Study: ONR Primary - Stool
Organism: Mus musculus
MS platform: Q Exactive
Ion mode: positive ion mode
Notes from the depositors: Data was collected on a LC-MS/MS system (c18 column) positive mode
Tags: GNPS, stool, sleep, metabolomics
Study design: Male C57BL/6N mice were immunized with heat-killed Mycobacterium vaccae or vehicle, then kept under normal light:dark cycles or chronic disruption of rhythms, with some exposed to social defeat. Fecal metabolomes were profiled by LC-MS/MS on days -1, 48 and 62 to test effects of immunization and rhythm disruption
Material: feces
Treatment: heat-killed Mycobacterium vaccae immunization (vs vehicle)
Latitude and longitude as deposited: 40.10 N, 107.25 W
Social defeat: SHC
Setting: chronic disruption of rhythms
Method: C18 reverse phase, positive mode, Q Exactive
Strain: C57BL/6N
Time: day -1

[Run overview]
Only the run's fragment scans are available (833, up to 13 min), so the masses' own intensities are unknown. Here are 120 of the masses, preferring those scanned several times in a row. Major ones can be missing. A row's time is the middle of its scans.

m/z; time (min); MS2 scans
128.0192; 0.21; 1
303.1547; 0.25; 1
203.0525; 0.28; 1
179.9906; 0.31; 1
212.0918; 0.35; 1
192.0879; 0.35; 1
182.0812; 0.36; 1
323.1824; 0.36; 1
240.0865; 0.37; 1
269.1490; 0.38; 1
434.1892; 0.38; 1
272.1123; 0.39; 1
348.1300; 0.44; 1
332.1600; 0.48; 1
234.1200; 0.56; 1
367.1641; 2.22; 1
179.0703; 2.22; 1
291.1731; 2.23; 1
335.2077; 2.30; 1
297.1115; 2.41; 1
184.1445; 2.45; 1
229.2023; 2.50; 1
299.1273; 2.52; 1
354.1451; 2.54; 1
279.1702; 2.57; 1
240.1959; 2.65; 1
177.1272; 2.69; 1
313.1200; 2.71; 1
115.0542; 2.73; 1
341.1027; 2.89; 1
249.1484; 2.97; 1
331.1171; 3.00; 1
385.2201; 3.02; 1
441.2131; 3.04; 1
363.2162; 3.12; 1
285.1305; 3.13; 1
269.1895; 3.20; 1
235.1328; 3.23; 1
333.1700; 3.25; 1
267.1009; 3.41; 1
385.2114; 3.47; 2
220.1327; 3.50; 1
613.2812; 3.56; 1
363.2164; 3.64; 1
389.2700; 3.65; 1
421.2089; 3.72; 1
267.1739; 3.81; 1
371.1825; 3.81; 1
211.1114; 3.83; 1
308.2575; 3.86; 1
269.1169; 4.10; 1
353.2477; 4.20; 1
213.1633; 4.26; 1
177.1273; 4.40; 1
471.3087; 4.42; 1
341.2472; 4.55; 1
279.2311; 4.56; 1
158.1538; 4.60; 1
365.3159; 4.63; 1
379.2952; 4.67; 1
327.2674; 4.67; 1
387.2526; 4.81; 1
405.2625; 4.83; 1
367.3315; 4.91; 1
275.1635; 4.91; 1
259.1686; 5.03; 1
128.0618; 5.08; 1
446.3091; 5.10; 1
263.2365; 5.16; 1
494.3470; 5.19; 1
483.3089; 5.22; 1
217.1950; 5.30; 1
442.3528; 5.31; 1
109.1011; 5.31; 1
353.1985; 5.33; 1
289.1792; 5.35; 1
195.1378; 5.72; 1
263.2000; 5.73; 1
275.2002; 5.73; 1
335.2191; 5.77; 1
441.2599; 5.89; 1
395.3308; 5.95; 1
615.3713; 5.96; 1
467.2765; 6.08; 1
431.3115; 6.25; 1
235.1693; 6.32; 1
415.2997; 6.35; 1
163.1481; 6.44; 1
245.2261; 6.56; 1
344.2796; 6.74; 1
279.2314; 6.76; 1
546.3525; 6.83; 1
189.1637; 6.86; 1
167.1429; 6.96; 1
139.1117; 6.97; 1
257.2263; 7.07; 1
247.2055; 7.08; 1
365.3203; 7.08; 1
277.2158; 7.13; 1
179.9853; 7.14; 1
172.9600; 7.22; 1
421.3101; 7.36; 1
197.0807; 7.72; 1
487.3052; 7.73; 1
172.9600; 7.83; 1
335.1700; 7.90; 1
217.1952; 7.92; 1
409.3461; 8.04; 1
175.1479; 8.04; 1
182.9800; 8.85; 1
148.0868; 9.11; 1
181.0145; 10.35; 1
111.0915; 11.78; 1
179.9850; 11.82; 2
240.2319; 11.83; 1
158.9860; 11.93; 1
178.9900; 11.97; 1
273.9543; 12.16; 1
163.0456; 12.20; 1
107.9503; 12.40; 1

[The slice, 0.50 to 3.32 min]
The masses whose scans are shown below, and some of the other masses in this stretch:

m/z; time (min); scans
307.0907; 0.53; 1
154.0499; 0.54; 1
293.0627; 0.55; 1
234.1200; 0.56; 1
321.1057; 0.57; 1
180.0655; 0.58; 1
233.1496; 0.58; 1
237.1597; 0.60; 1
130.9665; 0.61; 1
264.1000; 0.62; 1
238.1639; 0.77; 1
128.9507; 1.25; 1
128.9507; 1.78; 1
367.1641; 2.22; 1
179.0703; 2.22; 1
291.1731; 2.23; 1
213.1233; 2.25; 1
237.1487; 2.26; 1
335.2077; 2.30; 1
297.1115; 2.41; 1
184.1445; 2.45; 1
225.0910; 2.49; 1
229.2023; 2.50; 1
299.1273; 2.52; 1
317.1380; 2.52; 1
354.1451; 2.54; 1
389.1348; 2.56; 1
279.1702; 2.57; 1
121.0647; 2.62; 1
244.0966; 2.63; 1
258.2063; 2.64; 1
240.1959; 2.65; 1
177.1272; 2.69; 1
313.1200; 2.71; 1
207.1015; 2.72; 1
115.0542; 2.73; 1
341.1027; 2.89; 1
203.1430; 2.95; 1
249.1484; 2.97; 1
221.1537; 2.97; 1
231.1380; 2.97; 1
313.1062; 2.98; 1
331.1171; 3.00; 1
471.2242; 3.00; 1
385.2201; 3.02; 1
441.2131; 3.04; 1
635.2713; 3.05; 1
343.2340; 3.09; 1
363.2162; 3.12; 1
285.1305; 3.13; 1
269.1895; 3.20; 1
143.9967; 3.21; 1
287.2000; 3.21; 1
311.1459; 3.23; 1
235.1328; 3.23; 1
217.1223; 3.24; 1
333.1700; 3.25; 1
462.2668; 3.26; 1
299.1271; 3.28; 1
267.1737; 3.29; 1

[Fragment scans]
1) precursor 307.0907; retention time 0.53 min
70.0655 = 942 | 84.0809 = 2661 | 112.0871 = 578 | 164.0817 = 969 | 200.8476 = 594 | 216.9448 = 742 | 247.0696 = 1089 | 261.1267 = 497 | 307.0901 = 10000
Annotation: Best ion formula, uncertain: C12H16N2NaO6+. This scan alone may not settle the call. Estimated probability 0.70.
Fragment ions: 70.0655 C4H8N+; 84.0809 C5H10N+; 247.0696 C10H12N2NaO4+ (loss of C2H4O2); 307.0901 C12H16N2NaO6+ (precursor)

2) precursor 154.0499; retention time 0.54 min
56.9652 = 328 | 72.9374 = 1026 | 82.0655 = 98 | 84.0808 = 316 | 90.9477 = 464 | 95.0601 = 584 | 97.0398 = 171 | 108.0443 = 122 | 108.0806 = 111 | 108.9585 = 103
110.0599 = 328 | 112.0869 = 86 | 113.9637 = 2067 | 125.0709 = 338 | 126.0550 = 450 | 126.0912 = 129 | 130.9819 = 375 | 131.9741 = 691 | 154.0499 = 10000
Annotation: Reads as inorganic or metal-containing ion. This scan alone may not settle the call. Estimated probability 0.78.

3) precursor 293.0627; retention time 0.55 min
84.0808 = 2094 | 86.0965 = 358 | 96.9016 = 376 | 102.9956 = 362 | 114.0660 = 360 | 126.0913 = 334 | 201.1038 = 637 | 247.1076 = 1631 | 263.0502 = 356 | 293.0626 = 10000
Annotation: By mass alone: 114.0660 C4H8N3O+, 86.0965 C5H12N+, 84.0808 C5H10N+. Possible markers: 86.0965 (leucine or isoleucine immonium), 84.0808 (lysine or pipecolate immonium).

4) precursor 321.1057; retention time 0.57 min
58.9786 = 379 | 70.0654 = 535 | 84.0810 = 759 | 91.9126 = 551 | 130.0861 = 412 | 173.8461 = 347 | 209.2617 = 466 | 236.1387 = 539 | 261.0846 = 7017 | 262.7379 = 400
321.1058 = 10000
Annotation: Best ion formula, uncertain: C13H18N2NaO6+. This scan alone may not settle the call. Estimated probability 0.82.
Fragment ions: 70.0654 C4H8N+; 84.0810 C5H10N+; 130.0861 C6H12NO2+; 261.0846 C11H14N2NaO4+ (loss of C2H4O2); 321.1058 C13H18N2NaO6+ (precursor)

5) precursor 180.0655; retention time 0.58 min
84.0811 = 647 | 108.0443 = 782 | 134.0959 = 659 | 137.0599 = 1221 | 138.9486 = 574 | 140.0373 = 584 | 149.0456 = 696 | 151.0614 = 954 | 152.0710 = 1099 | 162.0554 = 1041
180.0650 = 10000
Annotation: C9H10NO3+; most likely C9H9NO3 as [M+H]+. No structure assigned. Estimated probability 0.85.
Candidates for C9H9NO3 [M+H]+, with the chance of each: 4-methyl-2,3-dihydro-1,4-benzoxazine-6,7-dione, CN1CCOC2=CC(=O)C(=O)C=C21: 17%; Erbstatin, O=CNC=Cc1cc(O)ccc1O: 16%; Adrenochrome, CN1CC(O)C2=CC(=O)C(=O)C=C21: 13%; other: 54%
Fragment ions: 108.0443 C6H6NO+ (loss of C3H4O2); 137.0599 C8H9O2+ (loss of HNCO); 152.0710 C8H10NO2+ (loss of CO); 162.0554 C9H8NO2+ (loss of H2O); 180.0650 C9H10NO3+ (precursor)

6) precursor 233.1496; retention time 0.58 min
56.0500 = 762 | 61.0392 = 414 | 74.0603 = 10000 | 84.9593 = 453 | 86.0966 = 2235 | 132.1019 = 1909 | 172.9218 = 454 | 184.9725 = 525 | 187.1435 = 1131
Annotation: C10H21N2O4+; most likely C10H20N2O4 as [M+H]+. No structure assigned. Estimated probability 0.98. Class: Carboxylic acids and derivatives.
Fragment ions: 56.0500 C3H6N+; 74.0603 C3H8NO+; 86.0966 C5H12N+; 132.1019 C6H14NO2+; 187.1435 C9H19N2O2+ (loss of CH2O2)

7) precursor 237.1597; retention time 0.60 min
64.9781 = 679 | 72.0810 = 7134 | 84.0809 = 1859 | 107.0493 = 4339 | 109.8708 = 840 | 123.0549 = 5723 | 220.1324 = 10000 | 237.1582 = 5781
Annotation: Tentatively N-(4-aminobutyl)-3-(4-hydroxyphenyl)propanimidic acid, NCCCCNC(=O)CCc1ccc(O)cc1 (C13H20N2O2, [M+H]+). Estimated probability 0.60.
Candidates for C13H20N2O2 [M+H]+, with the chance of each: N-(4-aminobutyl)-3-(4-hydroxyphenyl)propanimidic acid, NCCCCNC(=O)CCc1ccc(O)cc1: 60%; N-(4-aminobutyl)-3-(2-hydroxyphenyl)propanamide, NCCCCNC(=O)CCc1ccccc1O: 4%; other: 36%
Fragment ions: 72.0810 C4H10N+; 84.0809 C5H10N+; 107.0493 C7H7O+; 123.0549 C6H7N2O+; 220.1324 C13H18NO2+ (loss of NH3); 237.1582 C13H21N2O2+ (precursor)

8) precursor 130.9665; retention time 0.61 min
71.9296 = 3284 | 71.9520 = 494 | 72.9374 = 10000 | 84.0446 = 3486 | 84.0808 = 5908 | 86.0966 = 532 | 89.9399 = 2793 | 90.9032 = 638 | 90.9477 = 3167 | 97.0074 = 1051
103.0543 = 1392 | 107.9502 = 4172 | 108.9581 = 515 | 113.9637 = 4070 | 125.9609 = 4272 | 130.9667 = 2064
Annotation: Reads as inorganic or metal-containing ion. Estimated probability 0.80.

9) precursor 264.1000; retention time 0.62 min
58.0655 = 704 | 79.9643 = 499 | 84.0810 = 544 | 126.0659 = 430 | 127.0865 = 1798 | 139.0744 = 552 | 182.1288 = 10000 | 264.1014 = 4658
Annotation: By mass alone: 127.0865 C6H11N2O+, 84.0810 C5H10N+, 58.0655 C3H8N+.

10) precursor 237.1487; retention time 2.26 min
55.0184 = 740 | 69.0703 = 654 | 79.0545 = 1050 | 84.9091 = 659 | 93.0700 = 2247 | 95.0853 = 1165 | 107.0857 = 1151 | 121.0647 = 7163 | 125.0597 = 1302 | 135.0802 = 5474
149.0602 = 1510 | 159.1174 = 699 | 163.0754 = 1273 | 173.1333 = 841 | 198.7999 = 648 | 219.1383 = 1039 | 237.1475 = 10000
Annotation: The ion is C14H21O3+. Estimated probability 1.00.
Fragment ions: 55.0184 C3H3O+; 69.0703 C5H9+; 79.0545 C6H7+; 93.0700 C7H9+; 95.0853 C7H11+; 107.0857 C8H11+; 121.0647 C8H9O+; 125.0597 C7H9O2+; 135.0802 C9H11O+; 149.0602 C9H9O2+ (loss of C5H12O); 159.1174 C12H15+ (loss of C2H6O3); 163.0754 C10H11O2+ (loss of C4H10O); 173.1333 C13H17+ (loss of CH2O2 + H2O); 219.1383 C14H19O2+ (loss of H2O); 237.1475 C14H21O3+ (precursor)

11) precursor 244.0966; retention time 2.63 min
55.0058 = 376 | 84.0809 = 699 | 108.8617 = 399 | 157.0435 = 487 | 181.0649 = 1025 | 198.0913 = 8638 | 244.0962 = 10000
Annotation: The ion is C14H14NO3+. Estimated probability 0.99.
Fragment ions: 181.0649 C13H9O+ (loss of CH5NO2); 198.0913 C13H12NO+ (loss of CH2O2); 244.0962 C14H14NO3+ (precursor)

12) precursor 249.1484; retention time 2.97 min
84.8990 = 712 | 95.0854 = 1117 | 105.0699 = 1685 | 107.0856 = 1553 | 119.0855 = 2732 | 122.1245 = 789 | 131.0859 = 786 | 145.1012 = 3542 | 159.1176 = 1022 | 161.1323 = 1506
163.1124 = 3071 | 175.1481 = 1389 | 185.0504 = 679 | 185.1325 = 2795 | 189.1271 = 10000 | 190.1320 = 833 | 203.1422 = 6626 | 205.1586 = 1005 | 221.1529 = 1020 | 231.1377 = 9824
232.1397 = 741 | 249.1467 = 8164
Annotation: Losses from the precursor: H2O to 231.1377, CH2O2 to 203.1422, C2H4O2 to 189.1271, CH2O2 + H2O to 185.1325. By mass alone: 163.1124 C11H15O+, 161.1323 C12H17+, 159.1176 C12H15+, 145.1012 C11H13+, 131.0859 C10H11+, 119.0855 C9H11+, 107.0856 C8H11+, 105.0699 C8H9+, 95.0854 C7H11+.

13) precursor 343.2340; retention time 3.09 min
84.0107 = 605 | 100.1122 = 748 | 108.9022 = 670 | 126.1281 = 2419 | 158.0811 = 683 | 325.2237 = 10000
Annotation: The ion is C16H31N4O4+. Estimated probability 0.91.
Fragment ions: 100.1122 C6H14N+; 126.1281 C8H16N+; 158.0811 C7H12NO3+; 325.2237 C16H29N4O3+ (loss of H2O)

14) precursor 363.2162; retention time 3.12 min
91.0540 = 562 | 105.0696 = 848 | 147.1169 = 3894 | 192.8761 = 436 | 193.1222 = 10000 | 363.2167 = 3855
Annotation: C21H31O5+; most likely C21H30O5 as [M+H]+. No structure assigned. Estimated probability 0.72.
Fragment ions: 91.0540 C7H7+; 105.0696 C8H9+; 147.1169 C11H15+; 193.1222 C12H17O2+; 363.2167 C21H31O5+ (precursor)

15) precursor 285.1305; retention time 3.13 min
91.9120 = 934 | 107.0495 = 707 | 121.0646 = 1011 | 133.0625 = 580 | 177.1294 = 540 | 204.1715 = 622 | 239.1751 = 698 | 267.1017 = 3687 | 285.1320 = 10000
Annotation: By mass alone: 121.0646 C8H9O+, 107.0495 C7H7O+.

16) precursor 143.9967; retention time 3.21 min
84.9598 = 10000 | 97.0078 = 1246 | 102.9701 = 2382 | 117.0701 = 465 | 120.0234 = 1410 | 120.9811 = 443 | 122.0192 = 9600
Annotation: Reads as inorganic or metal-containing ion. This scan alone may not settle the call. Estimated probability 0.78.

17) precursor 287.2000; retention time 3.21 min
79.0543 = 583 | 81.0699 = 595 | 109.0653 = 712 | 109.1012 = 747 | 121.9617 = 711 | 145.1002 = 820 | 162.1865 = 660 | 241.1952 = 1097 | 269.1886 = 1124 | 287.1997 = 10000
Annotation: Best ion formula, uncertain: C19H27O2+. Estimated probability 0.83.
Candidates, with the chance of each: CC12CCC3C4CCC(=O)C=C4CCC3C1CCC2C=O as [M+H]+: 38%; 16beta,17beta-Dihydroxy-16-methylestr-4-en-3-one, CC1(O)CC2C3CCC4=CC(=O)CCC4C3CCC2(C)C1O as [M+H-H2O]+: 12%; CC12CCCC1C1C(=O)C=C3CC(=O)CCC3(C)C1CC2 as [M+H]+: 9%; other: 41%
Fragment ions: 79.0543 C6H7+; 81.0699 C6H9+; 109.0653 C7H9O+; 109.1012 C8H13+; 241.1952 C18H25+ (loss of CH2O2); 287.1997 C19H27O2+ (precursor)

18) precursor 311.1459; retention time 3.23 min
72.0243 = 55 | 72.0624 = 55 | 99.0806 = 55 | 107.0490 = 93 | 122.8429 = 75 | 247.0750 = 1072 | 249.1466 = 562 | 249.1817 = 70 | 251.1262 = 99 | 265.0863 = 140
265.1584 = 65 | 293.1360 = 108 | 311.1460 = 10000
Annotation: C14H24NaO6+; most likely C14H24O6 as [M+Na]+. No structure assigned.

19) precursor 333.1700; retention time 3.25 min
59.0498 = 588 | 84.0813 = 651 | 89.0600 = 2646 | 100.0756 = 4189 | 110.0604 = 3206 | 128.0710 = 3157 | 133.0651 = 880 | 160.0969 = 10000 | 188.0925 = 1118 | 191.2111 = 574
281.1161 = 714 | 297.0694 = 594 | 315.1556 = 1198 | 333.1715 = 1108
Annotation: By mass alone: 160.0969 C7H14NO3+, 128.0710 C6H10NO2+, 110.0604 C6H8NO+, 100.0756 C5H10NO+, 89.0600 C4H9O2+, 84.0813 C5H10N+, 59.0498 C3H7O+. Possible markers: 89.0600 (polyethylene glycol unit).

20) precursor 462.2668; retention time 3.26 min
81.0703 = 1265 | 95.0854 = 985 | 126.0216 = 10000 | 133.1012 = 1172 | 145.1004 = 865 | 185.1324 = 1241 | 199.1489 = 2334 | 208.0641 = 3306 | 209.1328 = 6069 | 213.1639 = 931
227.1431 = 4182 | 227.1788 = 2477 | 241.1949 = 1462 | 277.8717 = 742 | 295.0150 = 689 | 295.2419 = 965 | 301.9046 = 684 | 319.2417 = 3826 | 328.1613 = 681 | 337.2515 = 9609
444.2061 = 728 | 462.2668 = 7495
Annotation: Best ion formula, uncertain: C26H40NO4S+. Estimated probability 0.64.
Fragment ions: 81.0703 C6H9+; 95.0854 C7H11+; 126.0216 C2H8NO3S+; 133.1012 C10H13+; 145.1004 C11H13+; 185.1324 C14H17+; 199.1489 C15H19+; 208.0641 C7H14NO4S+; 209.1328 C16H17+; 213.1639 C16H21+; 227.1431 C16H19O+; 227.1788 C17H23+; 241.1949 C18H25+; 295.2419 C22H31+; 319.2417 C24H31+; 337.2515 C24H33O+; 462.2668 C26H40NO4S+ (precursor)

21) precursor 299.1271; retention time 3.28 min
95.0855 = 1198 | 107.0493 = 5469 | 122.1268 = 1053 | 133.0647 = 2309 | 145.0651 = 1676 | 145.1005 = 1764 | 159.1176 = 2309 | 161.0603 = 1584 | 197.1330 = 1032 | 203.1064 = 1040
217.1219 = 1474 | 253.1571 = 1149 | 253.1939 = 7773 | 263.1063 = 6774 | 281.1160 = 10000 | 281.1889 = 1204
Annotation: Tentatively Enterolactone, O=C1OCC(Cc2cccc(O)c2)C1Cc1cccc(O)c1 (C18H18O4, [M+H]+). Estimated probability 0.59.
Candidates for C18H18O4 [M+H]+, with the chance of each: Enterolactone, O=C1OCC(Cc2cccc(O)c2)C1Cc1cccc(O)c1: 59%; 4,5-bis[(3-hydroxyphenyl)methyl]oxolan-3-one, O=C1COC(Cc2cccc(O)c2)C1Cc1cccc(O)c1: 3%; other: 38%
Fragment ions: 95.0855 C7H11+; 107.0493 C7H7O+; 133.0647 C9H9O+; 145.0651 C10H9O+; 145.1005 C11H13+; 159.1176 C12H15+; 161.0603 C10H9O2+; 197.1330 C15H17+; 203.1064 C13H15O2+ (loss of C5H4O2); 217.1219 C14H17O2+ (loss of C4H2O2); 263.1063 C18H15O2+ (loss of 2 H2O)

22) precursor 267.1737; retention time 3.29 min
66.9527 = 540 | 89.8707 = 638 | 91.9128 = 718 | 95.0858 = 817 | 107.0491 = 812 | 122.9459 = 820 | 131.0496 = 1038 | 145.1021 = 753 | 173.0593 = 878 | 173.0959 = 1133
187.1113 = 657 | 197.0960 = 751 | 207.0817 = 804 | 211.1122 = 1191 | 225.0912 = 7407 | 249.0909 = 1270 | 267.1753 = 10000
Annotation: Likely calcium adduct ion: CaC13H27N2O+. Estimated probability 0.55.

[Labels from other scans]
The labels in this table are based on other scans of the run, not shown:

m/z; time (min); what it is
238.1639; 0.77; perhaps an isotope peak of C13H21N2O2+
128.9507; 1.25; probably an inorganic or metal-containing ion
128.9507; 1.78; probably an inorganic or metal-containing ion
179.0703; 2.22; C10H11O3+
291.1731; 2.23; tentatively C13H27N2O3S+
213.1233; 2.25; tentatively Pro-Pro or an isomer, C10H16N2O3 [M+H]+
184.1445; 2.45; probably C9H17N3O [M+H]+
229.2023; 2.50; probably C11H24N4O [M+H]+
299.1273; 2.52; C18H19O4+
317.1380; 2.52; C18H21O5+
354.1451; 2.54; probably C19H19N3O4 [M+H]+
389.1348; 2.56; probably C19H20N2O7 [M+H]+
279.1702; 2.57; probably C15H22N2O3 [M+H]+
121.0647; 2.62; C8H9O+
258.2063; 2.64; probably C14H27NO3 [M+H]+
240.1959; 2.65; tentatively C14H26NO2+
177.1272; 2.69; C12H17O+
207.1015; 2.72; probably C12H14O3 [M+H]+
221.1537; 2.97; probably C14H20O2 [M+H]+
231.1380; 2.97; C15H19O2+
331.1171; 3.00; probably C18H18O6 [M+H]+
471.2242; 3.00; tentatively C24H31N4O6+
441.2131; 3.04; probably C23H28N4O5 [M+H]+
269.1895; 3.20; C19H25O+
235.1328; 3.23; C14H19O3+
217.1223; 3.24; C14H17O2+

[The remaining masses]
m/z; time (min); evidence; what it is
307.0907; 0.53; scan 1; tentatively C12H16N2NaO6+
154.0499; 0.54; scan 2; probably an inorganic or metal-containing ion
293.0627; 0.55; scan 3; not assigned
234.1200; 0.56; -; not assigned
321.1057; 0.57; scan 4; tentatively C13H18N2NaO6+
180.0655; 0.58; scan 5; probably C9H9NO3 [M+H]+
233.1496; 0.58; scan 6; probably C10H20N2O4 [M+H]+
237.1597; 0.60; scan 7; tentatively N-(4-aminobutyl)-3-(4-hydroxyphenyl)propanimidic acid, C13H20N2O2 [M+H]+
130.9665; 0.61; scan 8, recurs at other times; probably an inorganic or metal-containing ion (perhaps background, or a peak's tail)
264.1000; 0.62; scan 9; not assigned
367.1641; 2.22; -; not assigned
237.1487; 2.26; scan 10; C14H21O3+
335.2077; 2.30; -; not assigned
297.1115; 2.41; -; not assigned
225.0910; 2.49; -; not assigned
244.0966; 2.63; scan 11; C14H14NO3+
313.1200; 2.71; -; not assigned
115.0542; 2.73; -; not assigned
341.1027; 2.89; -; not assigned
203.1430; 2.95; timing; probably [M+H-H2O]+ of the molecule that gives 221.1537 (C14H20O2)
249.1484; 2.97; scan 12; not assigned
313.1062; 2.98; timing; probably [M+H-H2O]+ of the molecule that gives 331.1171 (C18H18O6)
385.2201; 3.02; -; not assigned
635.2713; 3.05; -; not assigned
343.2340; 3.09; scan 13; C16H31N4O4+
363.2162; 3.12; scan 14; probably C21H30O5 [M+H]+
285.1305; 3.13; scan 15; not assigned
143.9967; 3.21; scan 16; probably an inorganic or metal-containing ion
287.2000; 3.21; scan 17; tentatively C19H27O2+
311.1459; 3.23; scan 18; probably C14H24O6 [M+Na]+
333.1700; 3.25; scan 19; not assigned
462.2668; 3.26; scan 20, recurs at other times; tentatively C26H40NO4S+ (perhaps background, or a peak's tail)
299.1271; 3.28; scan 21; tentatively Enterolactone, C18H18O4 [M+H]+
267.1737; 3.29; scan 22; probably a calcium adduct ion

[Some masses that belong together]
- At 2.97 min, 2 masses probably come from one molecule, C14H20O2: 221.1537 [M+H]+ and 203.1430 [M+H-H2O]+.
- At 3.00 min, 2 masses probably come from one molecule, C18H18O6: 331.1171 [M+H]+ and 313.1062 [M+H-H2O]+.